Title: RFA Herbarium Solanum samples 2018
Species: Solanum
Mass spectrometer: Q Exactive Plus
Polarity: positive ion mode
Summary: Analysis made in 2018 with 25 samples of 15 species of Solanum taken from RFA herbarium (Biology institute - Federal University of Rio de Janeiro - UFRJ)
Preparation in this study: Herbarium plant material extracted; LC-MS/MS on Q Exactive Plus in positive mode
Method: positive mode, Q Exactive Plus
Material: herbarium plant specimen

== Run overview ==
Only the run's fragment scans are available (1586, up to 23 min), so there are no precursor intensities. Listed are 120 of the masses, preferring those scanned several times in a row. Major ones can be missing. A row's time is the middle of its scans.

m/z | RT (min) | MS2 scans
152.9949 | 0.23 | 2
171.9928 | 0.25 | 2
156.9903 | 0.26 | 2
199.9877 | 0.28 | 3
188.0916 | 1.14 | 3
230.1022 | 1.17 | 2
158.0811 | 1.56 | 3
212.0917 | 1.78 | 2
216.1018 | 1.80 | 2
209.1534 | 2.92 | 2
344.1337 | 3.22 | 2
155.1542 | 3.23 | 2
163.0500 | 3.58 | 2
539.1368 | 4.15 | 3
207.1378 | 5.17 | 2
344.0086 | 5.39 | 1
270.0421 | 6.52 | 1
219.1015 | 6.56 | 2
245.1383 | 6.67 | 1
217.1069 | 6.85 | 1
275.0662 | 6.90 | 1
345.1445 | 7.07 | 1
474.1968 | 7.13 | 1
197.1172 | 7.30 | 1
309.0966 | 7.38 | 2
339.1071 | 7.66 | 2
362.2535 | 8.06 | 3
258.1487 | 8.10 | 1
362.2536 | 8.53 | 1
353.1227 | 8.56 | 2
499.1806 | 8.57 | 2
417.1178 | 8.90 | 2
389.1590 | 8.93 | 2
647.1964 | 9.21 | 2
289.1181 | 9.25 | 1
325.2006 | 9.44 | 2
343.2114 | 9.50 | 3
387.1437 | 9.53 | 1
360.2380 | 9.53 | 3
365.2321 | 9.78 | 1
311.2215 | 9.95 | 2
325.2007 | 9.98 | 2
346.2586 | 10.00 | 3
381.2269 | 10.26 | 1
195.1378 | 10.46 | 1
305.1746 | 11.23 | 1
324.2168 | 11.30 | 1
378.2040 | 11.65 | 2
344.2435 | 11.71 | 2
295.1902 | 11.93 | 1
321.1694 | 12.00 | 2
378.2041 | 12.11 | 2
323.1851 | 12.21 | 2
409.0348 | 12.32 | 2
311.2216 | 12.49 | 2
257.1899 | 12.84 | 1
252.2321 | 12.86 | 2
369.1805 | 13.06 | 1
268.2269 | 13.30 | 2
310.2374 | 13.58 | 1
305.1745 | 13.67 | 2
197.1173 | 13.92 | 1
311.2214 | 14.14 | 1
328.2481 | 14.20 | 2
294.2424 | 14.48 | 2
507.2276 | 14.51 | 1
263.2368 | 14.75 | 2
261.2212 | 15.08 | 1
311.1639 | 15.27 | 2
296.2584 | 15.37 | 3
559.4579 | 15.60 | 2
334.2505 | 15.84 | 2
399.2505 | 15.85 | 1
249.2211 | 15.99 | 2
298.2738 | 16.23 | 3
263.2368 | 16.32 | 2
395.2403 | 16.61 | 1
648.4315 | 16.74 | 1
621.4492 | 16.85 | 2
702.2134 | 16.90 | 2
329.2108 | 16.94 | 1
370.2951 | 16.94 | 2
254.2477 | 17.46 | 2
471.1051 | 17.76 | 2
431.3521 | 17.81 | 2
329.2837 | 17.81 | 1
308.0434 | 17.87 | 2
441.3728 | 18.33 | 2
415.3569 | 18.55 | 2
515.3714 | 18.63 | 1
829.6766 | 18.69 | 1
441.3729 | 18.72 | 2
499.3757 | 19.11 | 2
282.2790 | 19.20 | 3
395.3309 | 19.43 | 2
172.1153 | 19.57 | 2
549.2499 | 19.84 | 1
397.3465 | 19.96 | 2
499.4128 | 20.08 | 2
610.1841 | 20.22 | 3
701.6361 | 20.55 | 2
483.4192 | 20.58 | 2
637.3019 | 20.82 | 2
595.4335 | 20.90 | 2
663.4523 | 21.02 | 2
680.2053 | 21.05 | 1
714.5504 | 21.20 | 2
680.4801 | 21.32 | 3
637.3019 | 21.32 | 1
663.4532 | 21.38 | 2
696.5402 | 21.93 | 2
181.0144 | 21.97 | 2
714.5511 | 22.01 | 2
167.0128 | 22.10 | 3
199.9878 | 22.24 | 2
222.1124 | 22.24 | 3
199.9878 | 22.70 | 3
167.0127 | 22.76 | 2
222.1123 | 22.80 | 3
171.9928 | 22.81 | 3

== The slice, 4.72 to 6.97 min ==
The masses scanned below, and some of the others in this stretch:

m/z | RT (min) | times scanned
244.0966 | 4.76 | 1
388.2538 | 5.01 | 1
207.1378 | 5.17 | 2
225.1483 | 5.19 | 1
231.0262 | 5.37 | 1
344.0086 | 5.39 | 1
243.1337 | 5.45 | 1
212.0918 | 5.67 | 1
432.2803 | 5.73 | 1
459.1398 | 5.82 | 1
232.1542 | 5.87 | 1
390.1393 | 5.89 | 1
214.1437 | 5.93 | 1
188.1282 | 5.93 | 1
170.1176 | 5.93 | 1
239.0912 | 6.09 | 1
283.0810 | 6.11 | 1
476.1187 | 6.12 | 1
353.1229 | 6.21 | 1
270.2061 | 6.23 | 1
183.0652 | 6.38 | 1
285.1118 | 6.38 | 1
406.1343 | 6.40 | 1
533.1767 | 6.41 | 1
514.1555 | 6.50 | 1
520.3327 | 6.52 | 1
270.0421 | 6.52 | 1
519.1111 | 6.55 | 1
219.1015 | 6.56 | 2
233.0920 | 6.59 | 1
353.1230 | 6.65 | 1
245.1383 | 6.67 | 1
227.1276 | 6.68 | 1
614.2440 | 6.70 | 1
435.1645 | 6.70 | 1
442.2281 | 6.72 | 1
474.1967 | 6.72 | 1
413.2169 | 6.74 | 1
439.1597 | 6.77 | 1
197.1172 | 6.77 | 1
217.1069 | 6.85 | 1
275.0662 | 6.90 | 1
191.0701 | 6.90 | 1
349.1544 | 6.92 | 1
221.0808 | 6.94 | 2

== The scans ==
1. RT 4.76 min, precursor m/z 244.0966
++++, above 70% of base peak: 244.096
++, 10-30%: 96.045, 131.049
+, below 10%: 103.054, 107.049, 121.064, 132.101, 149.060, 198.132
The ion is C14H14NO3+. Estimated probability 0.94. Class: Phenylpropanoic acids.
Peak assignments:
  244.096 = precursor
  149.060 = C9H9O2+ loss of C5H5NO
  131.049 = C9H7O+
  107.049 = C7H7O+
  103.054 = C8H7+
  96.045 = C5H6NO+

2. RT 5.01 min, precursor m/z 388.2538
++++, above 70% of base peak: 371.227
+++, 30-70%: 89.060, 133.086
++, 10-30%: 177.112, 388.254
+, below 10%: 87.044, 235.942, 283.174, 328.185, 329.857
C16H34O9, seen as [M+NH4]+; assigned to Octaethylene glycol, OCCOCCOCCOCCOCCOCCOCCOCCO. Estimated probability 0.92. Class: Organooxygen compounds.
Peak assignments:
  388.254 = precursor
  371.227 = C16H35O9+ loss of NH3
  177.112 = C8H17O4+ (piece *CCOCCOCCOCCO)
  133.086 = C6H13O3+ (piece *CCOCCOCCO)
  89.060 = C4H9O2+ (piece *CCOCCO)
Chance of each structure for C16H34O9 [M+NH4]+:
  Octaethylene glycol, OCCOCCOCCOCCOCCOCCOCCOCCO: 0.92
  not listed: 0.08

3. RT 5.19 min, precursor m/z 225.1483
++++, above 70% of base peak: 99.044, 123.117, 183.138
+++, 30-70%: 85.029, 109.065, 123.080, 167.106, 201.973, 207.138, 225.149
The ion is C13H21O3+. Estimated probability 1.00.
Peak assignments:
  225.149 = precursor
  207.138 = C13H19O2+ loss of H2O
  183.138 = C11H19O2+ loss of C2H2O
  167.106 = C10H15O2+ loss of C3H6O
  123.117 = C9H15+
  123.080 = C8H11O+
  109.065 = C7H9O+
  99.044 = C5H7O2+
  85.029 = C4H5O2+

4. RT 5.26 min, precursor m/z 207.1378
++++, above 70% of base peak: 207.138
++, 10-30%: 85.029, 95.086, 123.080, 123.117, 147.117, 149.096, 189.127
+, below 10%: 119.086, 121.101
The ion is C13H19O2+. Estimated probability 1.00.
Peak assignments:
  207.138 = precursor
  189.127 = C13H17O+ loss of H2O
  149.096 = C10H13O+ loss of C3H6O
  147.117 = C11H15+ loss of C2H4O2
  123.117 = C9H15+ loss of C4H4O2
  123.080 = C8H11O+ loss of C5H8O
  121.101 = C9H13+ loss of C4H6O2
  119.086 = C9H11+ loss of C4H8O2
  95.086 = C7H11+
  85.029 = C4H5O2+

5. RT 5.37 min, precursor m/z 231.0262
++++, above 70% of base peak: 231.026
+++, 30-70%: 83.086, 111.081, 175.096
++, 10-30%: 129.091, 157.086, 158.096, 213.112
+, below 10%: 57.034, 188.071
No formula scored well. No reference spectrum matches.

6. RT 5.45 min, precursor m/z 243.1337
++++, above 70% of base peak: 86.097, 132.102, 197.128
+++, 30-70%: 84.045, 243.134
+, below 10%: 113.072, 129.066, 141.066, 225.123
C11H19N2O4+; most likely C11H18N2O4 as [M+H]+. No structure assigned. Estimated probability 0.82. Class: Carboxylic acids and derivatives.
Peak assignments:
  243.134 = precursor
  225.123 = C11H17N2O3+ loss of H2O
  197.128 = C10H17N2O2+ loss of CH2O2
  141.066 = C6H9N2O2+
  132.102 = C6H14NO2+
  129.066 = C5H9N2O2+
  86.097 = C5H12N+
  84.045 = C4H6NO+
Chance of each structure for C11H18N2O4 [M+H]+:
  3-(5-butan-2-yl-3,6-dioxopiperazin-2-yl)propanoic acid, CCC(C)C1NC(=O)C(CCC(=O)O)NC1=O: 0.05
  PyroglutamylIsoleucine, CCC(C)C(NC(=O)C1CCC(=O)N1)C(=O)O: 0.05
  Pyroglutamylleucine, CC(C)CC(NC(=O)C1CCC(=O)N1)C(=O)O: 0.05
  not listed: 0.85

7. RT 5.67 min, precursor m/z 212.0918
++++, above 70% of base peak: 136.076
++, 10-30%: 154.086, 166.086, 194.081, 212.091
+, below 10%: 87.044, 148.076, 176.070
[M+H]+ of C10H13NO4; best candidate, uncertain: 4-[2-(2-hydroxyacetyl)pyrrol-1-yl]butanoic acid, O=C(O)CCCn1cccc1C(=O)CO. Estimated probability 0.52.
Peak assignments:
  212.091 = precursor
  194.081 = C10H12NO3+ loss of H2O
  166.086 = C9H12NO2+ loss of CH2O2
  154.086 = C8H12NO2+ loss of C2H2O2
  136.076 = C8H10NO+ loss of C2H4O3
Chance of each structure for C10H13NO4 [M+H]+:
  4-[2-(2-hydroxyacetyl)pyrrol-1-yl]butanoic acid, O=C(O)CCCn1cccc1C(=O)CO: 0.52
  4-[2-formyl-5-(hydroxymethyl)pyrrol-1-yl]butanoic acid, O=Cc1ccc(CO)n1CCCC(=O)O: 0.05
  not listed: 0.43

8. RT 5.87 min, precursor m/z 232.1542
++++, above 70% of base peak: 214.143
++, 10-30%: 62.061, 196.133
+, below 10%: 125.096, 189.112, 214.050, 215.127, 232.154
The ion is C11H22NO4+. Estimated probability 1.00.
Peak assignments:
  232.154 = precursor
  215.127 = C11H19O4+ loss of NH3
  214.143 = C11H20NO3+ loss of H2O
  196.133 = C11H18NO2+ loss of 2 H2O
  62.061 = C2H8NO+

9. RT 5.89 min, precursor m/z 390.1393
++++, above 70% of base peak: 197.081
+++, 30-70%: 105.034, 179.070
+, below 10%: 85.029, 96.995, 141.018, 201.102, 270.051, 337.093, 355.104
C16H24NO10+; most likely C16H20O10 as [M+NH4]+. No structure assigned. Estimated probability 0.98. Class: Organooxygen compounds.
Peak assignments:
  197.081 = C10H13O4+
  179.070 = C10H11O3+
  141.018 = C6H5O4+
  105.034 = C7H5O+
  85.029 = C4H5O2+

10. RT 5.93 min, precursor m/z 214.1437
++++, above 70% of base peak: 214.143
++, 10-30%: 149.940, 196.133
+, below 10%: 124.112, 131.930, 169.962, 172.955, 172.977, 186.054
Ion formula probably C11H20NO3+. Estimated probability 0.60.
Peak assignments:
  214.143 = precursor
  196.133 = C11H18NO2+ loss of H2O
  124.112 = C8H14N+ loss of C3H6O3

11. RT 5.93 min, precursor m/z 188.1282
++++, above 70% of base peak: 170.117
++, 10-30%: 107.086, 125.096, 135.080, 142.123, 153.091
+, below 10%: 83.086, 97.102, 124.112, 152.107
[M+H]+ of C9H17NO3; best candidate, uncertain: 9-amino-9-oxononanoic acid, NC(=O)CCCCCCCC(=O)O. Estimated probability 0.52. Class: Fatty Acyls.
Peak assignments:
  170.117 = C9H16NO2+ loss of H2O
  153.091 = C9H13O2+ loss of H2O + NH3
  152.107 = C9H14NO+ loss of 2 H2O
  142.123 = C8H16NO+ loss of CH2O2
  135.080 = C9H11O+ loss of 2 H2O + NH3
  125.096 = C8H13O+ loss of CH5NO2
  107.086 = C8H11+
  97.102 = C7H13+ loss of C2H5NO3
Chance of each structure for C9H17NO3 [M+H]+:
  9-amino-9-oxononanoic acid, NC(=O)CCCCCCCC(=O)O: 0.52
  8-amino-7-oxononanoic acid, CC(N)C(=O)CCCCCC(=O)O: 0.07
  8-amino-2-methyl-8-oxooctanoic acid, CC(CCCCCC(N)=O)C(=O)O: 0.05
  not listed: 0.36

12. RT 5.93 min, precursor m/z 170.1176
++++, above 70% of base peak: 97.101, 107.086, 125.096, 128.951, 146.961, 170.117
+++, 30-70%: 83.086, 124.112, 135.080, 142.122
Comes out with scan 11, and together they fit one molecule, C9H17NO3, as [M+H]+ there and [M+H-H2O]+ here. So this ion is probably C9H16NO2+.
Peak assignments:
  170.117 = precursor
  142.122 = C8H16NO+ loss of CO
  135.080 = C9H11O+ loss of H2O + NH3
  125.096 = C8H13O+ loss of CH3NO
  124.112 = C8H14N+ loss of CH2O2
  107.086 = C8H11+ loss of CH5NO2
  97.101 = C7H13+ loss of C2H3NO2
  83.086 = C6H11+ loss of C3H5NO2

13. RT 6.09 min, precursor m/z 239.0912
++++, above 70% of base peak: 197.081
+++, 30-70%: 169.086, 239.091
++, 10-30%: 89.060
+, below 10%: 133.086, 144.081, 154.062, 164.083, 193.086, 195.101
The ion is C12H15O5+. Estimated probability 0.99.
Peak assignments:
  239.091 = precursor
  197.081 = C10H13O4+ loss of C2H2O
  195.101 = C11H15O3+ loss of CO2
  169.086 = C9H13O3+ loss of C3H2O2
  89.060 = C4H9O2+

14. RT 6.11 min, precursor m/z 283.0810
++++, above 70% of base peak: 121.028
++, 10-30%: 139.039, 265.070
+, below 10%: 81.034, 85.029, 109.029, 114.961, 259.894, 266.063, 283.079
The ion is C13H15O7+. Estimated probability 1.00.
Peak assignments:
  283.079 = precursor
  265.070 = C13H13O6+ loss of H2O
  139.039 = C7H7O3+
  121.028 = C7H5O2+
  109.029 = C6H5O2+
  85.029 = C4H5O2+
  81.034 = C5H5O+

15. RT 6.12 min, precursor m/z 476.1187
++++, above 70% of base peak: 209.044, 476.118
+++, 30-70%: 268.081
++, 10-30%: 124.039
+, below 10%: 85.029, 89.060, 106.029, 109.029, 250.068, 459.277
Formula only (level 4): ion C22H22NO11+; adduct uncertain.
Peak assignments:
  476.118 = precursor
  268.081 = C12H14NO6+
  209.044 = C10H9O5+

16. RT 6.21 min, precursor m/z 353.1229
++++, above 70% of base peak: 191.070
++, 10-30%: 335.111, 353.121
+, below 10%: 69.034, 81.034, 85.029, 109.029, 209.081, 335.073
The ion is C17H21O8+. Estimated probability 1.00. Class: Cinnamic acids and derivatives.
Peak assignments:
  353.121 = precursor
  191.070 = C11H11O3+
  81.034 = C5H5O+

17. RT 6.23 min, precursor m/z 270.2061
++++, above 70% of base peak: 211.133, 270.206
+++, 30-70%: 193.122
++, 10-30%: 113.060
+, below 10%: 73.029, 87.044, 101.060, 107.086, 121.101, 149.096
C15H28NO3+; most likely C15H28NO3 as [M]+. No structure assigned. Estimated probability 0.85.
Peak assignments:
  270.206 = precursor
  211.133 = C12H19O3+ loss of C3H9N
  193.122 = C12H17O2+
  121.101 = C9H13+
  113.060 = C6H9O2+
  87.044 = C4H7O2+
  73.029 = C3H5O2+

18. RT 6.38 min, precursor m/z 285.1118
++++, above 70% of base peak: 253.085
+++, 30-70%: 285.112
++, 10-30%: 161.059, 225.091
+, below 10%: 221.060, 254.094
The ion is C17H17O4+. Estimated probability 1.00.
Peak assignments:
  285.112 = precursor
  253.085 = C16H13O3+ loss of CH4O
  225.091 = C15H13O2+ loss of C2H4O2
  221.060 = C15H9O2+
  161.059 = C10H9O2+

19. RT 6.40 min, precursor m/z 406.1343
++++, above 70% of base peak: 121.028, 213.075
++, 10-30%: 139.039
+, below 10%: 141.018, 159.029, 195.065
C16H24NO11+; most likely C16H20O11 as [M+NH4]+. No structure assigned. Estimated probability 1.00.
Peak assignments:
  213.075 = C10H13O5+
  141.018 = C6H5O4+
  139.039 = C7H7O3+
  121.028 = C7H5O2+

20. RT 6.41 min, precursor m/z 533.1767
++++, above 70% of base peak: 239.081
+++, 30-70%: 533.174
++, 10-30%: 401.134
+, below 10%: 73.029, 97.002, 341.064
Ion formula probably C25H29N2O11+. Estimated probability 0.71.
Peak assignments:
  533.174 = precursor
  401.134 = C20H21N2O7+
  239.081 = C14H11N2O2+
  73.029 = C3H5O2+

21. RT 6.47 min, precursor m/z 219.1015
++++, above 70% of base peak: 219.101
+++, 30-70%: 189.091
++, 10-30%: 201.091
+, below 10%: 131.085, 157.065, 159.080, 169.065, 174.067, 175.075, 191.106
The ion is C13H15O3+. Estimated probability 1.00.
Peak assignments:
  219.101 = precursor
  201.091 = C13H13O2+ loss of H2O
  191.106 = C12H15O2+ loss of CO
  189.091 = C12H13O2+ loss of CH2O
  175.075 = C11H11O2+ loss of C2H4O
  174.067 = C11H10O2+•
  169.065 = C12H9O+
  159.080 = C11H11O+ loss of C2H4O2
  157.065 = C11H9O+ loss of C2H6O2
  131.085 = C10H11+ loss of C3H4O3

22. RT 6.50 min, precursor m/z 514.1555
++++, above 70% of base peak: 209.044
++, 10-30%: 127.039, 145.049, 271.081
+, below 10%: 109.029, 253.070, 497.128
C22H28NO13+; most likely C22H24O13 as [M+NH4]+. No structure assigned. Estimated probability 0.99. Class: Coumarins and derivatives.
Peak assignments:
  497.128 = C22H25O13+ loss of NH3
  271.081 = C12H15O7+
  209.044 = C10H9O5+
  145.049 = C6H9O4+
  127.039 = C6H7O3+
  109.029 = C6H5O2+

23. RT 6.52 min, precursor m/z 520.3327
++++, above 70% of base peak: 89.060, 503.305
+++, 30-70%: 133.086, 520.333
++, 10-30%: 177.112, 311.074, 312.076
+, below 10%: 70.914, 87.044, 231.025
C22H46O12, seen as [M+NH4]+; assigned to undecaethylene glycol, OCCOCCOCCOCCOCCOCCOCCOCCOCCOCCOCCO. Estimated probability 0.91. Class: Organooxygen compounds.
Peak assignments:
  520.333 = precursor
  503.305 = C22H47O12+ loss of NH3
  177.112 = C8H17O4+ (piece *CCOCCOCCOCCO)
  133.086 = C6H13O3+ (piece *CCOCCOCCO)
  89.060 = C4H9O2+ (piece *CCOCCO)
  87.044 = C4H7O2+
Chance of each structure for C22H46O12 [M+NH4]+:
  undecaethylene glycol, OCCOCCOCCOCCOCCOCCOCCOCCOCCOCCOCCO: 0.91
  not listed: 0.09

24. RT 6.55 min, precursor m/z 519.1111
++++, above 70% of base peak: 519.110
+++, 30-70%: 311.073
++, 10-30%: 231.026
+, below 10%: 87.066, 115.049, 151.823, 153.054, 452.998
Elutes with scan 22, and together they fit one molecule, C22H24O13, as [M+NH4]+ there and [M+Na]+ here. The ion is then C22H24NaO13+.
Peak assignments:
  519.110 = precursor
  311.073 = C12H16NaO8+
  231.026 = C10H8NaO5+

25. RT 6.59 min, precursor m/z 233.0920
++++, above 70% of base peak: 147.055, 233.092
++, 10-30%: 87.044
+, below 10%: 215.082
C12H13N2O3+; most likely C12H12N2O3 as [M+H]+. No structure assigned. Estimated probability 0.90.
Peak assignments:
  233.092 = precursor
  215.082 = C12H11N2O2+ loss of H2O
  147.055 = C8H7N2O+ loss of C4H6O2
  87.044 = C4H7O2+
Chance of each structure for C12H12N2O3 [M+H]+:
  Oxabetrinil, N#CC(=NOCC1OCCO1)c1ccccc1: 0.42
  2-(4-oxoquinazolin-3-yl)butanoic acid, CCC(C(=O)O)n1cnc2ccccc2c1=O: 0.04
  not listed: 0.54

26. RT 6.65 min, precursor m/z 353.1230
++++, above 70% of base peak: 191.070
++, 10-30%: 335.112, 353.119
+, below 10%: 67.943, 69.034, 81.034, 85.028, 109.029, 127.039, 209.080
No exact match. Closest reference: Glucopyranose, 1-O-[(2E)-3-(2-hydroxyphenyl)-1-oxo-2-propen-1-yl]-, O=C(C=Cc1ccccc1O)OC1OC(CO)C(O)C(O)C1O ([M+H-H2O]+ 309.0969), shifted by +44.0262 (+C2H4O). Ion formula C17H21O8+. The link is tentative.
Peak assignments:
  353.119 = precursor
  335.112 = C17H19O7+ loss of H2O
  209.080 = C11H13O4+
  191.070 = C11H11O3+
  109.029 = C6H5O2+
  85.028 = C4H5O2+
  81.034 = C5H5O+
  69.034 = C4H5O+

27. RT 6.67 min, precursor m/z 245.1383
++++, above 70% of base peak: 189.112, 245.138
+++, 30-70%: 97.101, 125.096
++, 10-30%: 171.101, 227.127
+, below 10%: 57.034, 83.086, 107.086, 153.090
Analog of Diethyl 2-methyl-3-oxosuccinate (CCOC(=O)C(=O)C(C)C(=O)OCC); mass difference +42.0470, +C3H6. Likely C12H20O5, observed as [M+H]+. The scaffold is a hypothesis.
Peak assignments:
  245.138 = precursor
  189.112 = C9H17O4+ loss of C3H4O
  171.101 = C9H15O3+ loss of C3H6O2
  153.090 = C9H13O2+ loss of C3H8O3
  125.096 = C8H13O+
  107.086 = C8H11+
  97.101 = C7H13+
  83.086 = C6H11+
  57.034 = C3H5O+

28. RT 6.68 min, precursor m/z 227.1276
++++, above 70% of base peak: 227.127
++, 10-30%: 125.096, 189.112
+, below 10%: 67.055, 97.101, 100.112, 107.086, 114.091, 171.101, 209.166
Elutes with scan 27, and together they fit one molecule, C12H20O5, as [M+H]+ there and [M+H-H2O]+ here. That would make the ion C12H19O4+.
Peak assignments:
  227.127 = precursor
  189.112 = C9H17O4+ loss of C3H2
  171.101 = C9H15O3+ loss of C3H4O
  125.096 = C8H13O+
  107.086 = C8H11+
  97.101 = C7H13+
  67.055 = C5H7+

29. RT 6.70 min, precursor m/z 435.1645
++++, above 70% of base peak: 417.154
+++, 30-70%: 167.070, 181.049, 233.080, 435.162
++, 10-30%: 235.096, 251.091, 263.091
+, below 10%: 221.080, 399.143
The ion is C22H27O9+. Estimated probability 1.00. Class: Furanoid lignans.
Peak assignments:
  435.162 = precursor
  417.154 = C22H25O8+ loss of H2O
  399.143 = C22H23O7+ loss of 2 H2O
  263.091 = C14H15O5+
  251.091 = C13H15O5+
  235.096 = C13H15O4+
  233.080 = C13H13O4+
  221.080 = C12H13O4+
  181.049 = C9H9O4+
  167.070 = C9H11O3+

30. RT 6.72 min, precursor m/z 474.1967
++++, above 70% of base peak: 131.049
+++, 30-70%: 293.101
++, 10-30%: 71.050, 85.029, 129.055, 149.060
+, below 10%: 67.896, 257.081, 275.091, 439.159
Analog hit: Teucardoside | CC1=CC(=O)C2(OC3OC(C)C(O)C(O)C3O)C=COC(OC3OC(CO)C(O)C(O)C3O)C12 | [M+NH4]+ | delta -34.0055 | -H2O2. Formula C21H28O11, [M+NH4]+. Reads as H2O2 fewer. The scaffold is a hypothesis.
Peak assignments:
  293.101 = C15H17O6+
  149.060 = C9H9O2+
  131.049 = C9H7O+
  129.055 = C6H9O3+
  85.029 = C4H5O2+
  71.050 = C4H7O+

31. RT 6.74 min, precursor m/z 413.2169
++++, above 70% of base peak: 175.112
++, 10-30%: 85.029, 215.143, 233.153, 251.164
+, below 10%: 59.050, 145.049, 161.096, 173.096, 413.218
C21H33O8+; most likely C21H32O8 as [M+H]+. No structure assigned. Estimated probability 0.80. Class: Prenol lipids.
Peak assignments:
  413.218 = precursor
  251.164 = C15H23O3+
  233.153 = C15H21O2+
  215.143 = C15H19O+
  175.112 = C12H15O+
  145.049 = C6H9O4+
  85.029 = C4H5O2+
  59.050 = C3H7O+

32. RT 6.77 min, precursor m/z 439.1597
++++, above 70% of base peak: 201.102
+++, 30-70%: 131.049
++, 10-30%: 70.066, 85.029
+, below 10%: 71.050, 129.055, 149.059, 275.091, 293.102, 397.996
Elutes with scan 30, and the two masses fit one molecule, C21H28O11, as [M+NH4]+ there and [M+H-H2O]+ here. Without that clue: Fragments with one fitting formula: 85.029 C4H5O2+, 71.050 C4H7O+. No formula scored well. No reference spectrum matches.

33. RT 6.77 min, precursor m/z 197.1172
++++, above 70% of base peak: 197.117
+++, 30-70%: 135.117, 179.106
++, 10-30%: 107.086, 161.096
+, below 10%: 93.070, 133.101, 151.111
Neutral formula C11H16O3 ([M+H]+); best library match Loliolide, SMILES CC1(C)CC(O)CC2(C)OC(=O)C=C12. (Organoheterocyclic compounds / Benzofurans).
Peak assignments:
  197.117 = precursor
  179.106 = C11H15O2+ loss of H2O
  161.096 = C11H13O+ loss of 2 H2O
  151.111 = C10H15O+ loss of CH2O2
  135.117 = C10H15+ loss of CH2O3
  133.101 = C10H13+ loss of CH2O2 + H2O
  107.086 = C8H11+ loss of C3H6O3
  93.070 = C7H9+

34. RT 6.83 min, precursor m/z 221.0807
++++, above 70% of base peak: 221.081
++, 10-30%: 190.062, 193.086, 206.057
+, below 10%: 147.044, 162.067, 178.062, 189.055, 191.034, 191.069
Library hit: 3,4,5-Trimethoxycinnamic acid; C12H14O5; [M+H-H2O]+; c1(OC)cc(C=CC(=O)O)cc(OC)c1OC.
Peak assignments:
  221.081 = precursor
  206.057 = C11H10O4+•
  193.086 = C11H13O3+ loss of CO
  191.069 = C11H11O3+ loss of CH2O
  191.034 = C10H7O4+ loss of C2H6
  190.062 = C11H10O3+•
  189.055 = C11H9O3+ loss of CH4O
  178.062 = C10H10O3+•
  162.067 = C10H10O2+•
  147.044 = C9H7O2+ coumaroyl acylium

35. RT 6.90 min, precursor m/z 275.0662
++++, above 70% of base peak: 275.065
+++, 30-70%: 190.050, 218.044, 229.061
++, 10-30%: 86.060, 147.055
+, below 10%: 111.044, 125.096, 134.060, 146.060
The ion is C13H11N2O5+. Estimated probability 0.99.
Peak assignments:
  275.065 = precursor
  229.061 = C12H9N2O3+ loss of CH2O2
  218.044 = C11H8NO4+ loss of C2H3NO
  190.050 = C10H8NO3+ loss of C3H3NO2
  147.055 = C8H7N2O+
  146.060 = C9H8NO+
  134.060 = C8H8NO+
  111.044 = C6H7O2+
Chance of each structure for C13H10N2O5 [M+H]+:
  O=C(O)CNC(=O)c1nccc2cc3c(cc12)OCO3: 0.10
  O=C(O)CNC(=O)c1nc2ccccc2cc1C(=O)O (in silico): 0.07
  not listed: 0.83

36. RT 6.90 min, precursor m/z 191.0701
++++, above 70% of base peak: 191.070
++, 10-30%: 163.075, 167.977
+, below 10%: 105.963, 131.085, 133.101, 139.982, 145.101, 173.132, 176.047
The ion is C11H11O3+.

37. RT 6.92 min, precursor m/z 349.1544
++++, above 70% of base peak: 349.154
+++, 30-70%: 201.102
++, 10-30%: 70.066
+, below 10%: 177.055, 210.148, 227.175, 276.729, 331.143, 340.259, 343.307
The ion is C21H21N2O3+. Estimated probability 0.93.
Peak assignments:
  349.154 = precursor
  201.102 = C12H13N2O+
  177.055 = C10H9O3+
  70.066 = C4H8N+

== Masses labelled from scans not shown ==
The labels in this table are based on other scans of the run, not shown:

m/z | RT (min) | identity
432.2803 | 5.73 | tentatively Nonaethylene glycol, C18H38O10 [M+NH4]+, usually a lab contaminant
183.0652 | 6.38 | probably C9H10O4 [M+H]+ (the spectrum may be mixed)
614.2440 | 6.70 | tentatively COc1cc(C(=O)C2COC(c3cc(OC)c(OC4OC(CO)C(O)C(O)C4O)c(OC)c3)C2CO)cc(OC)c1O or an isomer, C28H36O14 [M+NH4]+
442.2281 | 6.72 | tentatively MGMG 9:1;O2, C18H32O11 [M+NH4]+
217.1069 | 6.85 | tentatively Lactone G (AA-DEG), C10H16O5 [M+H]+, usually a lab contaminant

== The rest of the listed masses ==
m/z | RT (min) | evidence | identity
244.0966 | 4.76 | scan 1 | C14H14NO3+
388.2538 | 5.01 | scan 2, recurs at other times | Octaethylene glycol, C16H34O9 [M+NH4]+, usually a lab contaminant (perhaps background, or a peak's tail)
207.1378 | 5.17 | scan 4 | C13H19O2+
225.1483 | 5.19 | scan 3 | C13H21O3+
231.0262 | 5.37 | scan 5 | unknown
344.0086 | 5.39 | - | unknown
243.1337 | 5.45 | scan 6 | probably C11H18N2O4 [M+H]+
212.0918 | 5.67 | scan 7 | tentatively 4-[2-(2-hydroxyacetyl)pyrrol-1-yl]butanoic acid, C10H13NO4 [M+H]+
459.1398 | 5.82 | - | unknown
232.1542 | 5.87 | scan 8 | C11H22NO4+
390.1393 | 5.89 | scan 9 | probably C16H20O10 [M+NH4]+
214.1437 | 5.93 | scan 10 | tentatively C11H20NO3+
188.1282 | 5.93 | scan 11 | tentatively 9-amino-9-oxononanoic acid, C9H17NO3 [M+H]+
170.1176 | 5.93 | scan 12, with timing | probably [M+H-H2O]+ of the molecule that gives 188.1282 (tentatively 9-amino-9-oxononanoic acid)
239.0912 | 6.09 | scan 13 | C12H15O5+
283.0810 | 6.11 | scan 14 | C13H15O7+
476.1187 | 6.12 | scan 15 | C22H22NO11+
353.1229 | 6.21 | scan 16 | C17H21O8+
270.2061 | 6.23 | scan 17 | probably C15H28NO3 [M]+
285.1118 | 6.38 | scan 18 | C17H17O4+
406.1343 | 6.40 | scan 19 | probably C16H20O11 [M+NH4]+
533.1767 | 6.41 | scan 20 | tentatively C25H29N2O11+
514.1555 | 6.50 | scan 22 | probably C22H24O13 [M+NH4]+
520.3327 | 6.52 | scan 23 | undecaethylene glycol, C22H46O12 [M+NH4]+, usually a lab contaminant
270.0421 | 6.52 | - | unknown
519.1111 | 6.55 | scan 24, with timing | probably [M+Na]+ of the molecule that gives 514.1555 (C22H24O13)
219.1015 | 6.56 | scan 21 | C13H15O3+
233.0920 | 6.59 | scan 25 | probably C12H12N2O3 [M+H]+
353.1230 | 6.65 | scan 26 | C17H21O8+
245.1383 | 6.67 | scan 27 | probably C12H20O5 [M+H]+
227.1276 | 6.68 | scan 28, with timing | probably [M+H-H2O]+ of the molecule that gives 245.1383 (C12H20O5)
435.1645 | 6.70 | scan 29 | C22H27O9+
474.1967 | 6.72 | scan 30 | probably C21H28O11 [M+NH4]+
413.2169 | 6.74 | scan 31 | probably C21H32O8 [M+H]+
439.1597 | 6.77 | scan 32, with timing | probably [M+H-H2O]+ of the molecule that gives 474.1967 (C21H28O11)
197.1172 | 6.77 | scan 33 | putatively Loliolide, C11H16O3 [M+H]+
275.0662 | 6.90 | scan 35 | C13H11N2O5+
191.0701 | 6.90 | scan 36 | probably C11H11O3+
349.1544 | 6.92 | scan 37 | C21H21N2O3+
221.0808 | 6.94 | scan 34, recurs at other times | putatively 3,4,5-Trimethoxycinnamic acid, C12H14O5 [M+H-H2O]+ (perhaps background, or a peak's tail)

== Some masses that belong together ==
- At 5.93 min, 2 masses probably come from one molecule, tentatively 9-amino-9-oxononanoic acid (C9H17NO3): 188.1282 [M+H]+ and 170.1176 [M+H-H2O]+.
- At 6.50 min, 2 masses probably come from one molecule, C22H24O13: 514.1555 [M+NH4]+ and 519.1111 [M+Na]+.
- At 6.67 min, 2 masses probably come from one molecule, C12H20O5: 245.1383 [M+H]+ and 227.1276 [M+H-H2O]+.
- At 6.72 min, 2 masses probably come from one molecule, C21H28O11: 474.1967 [M+NH4]+ and 439.1597 [M+H-H2O]+.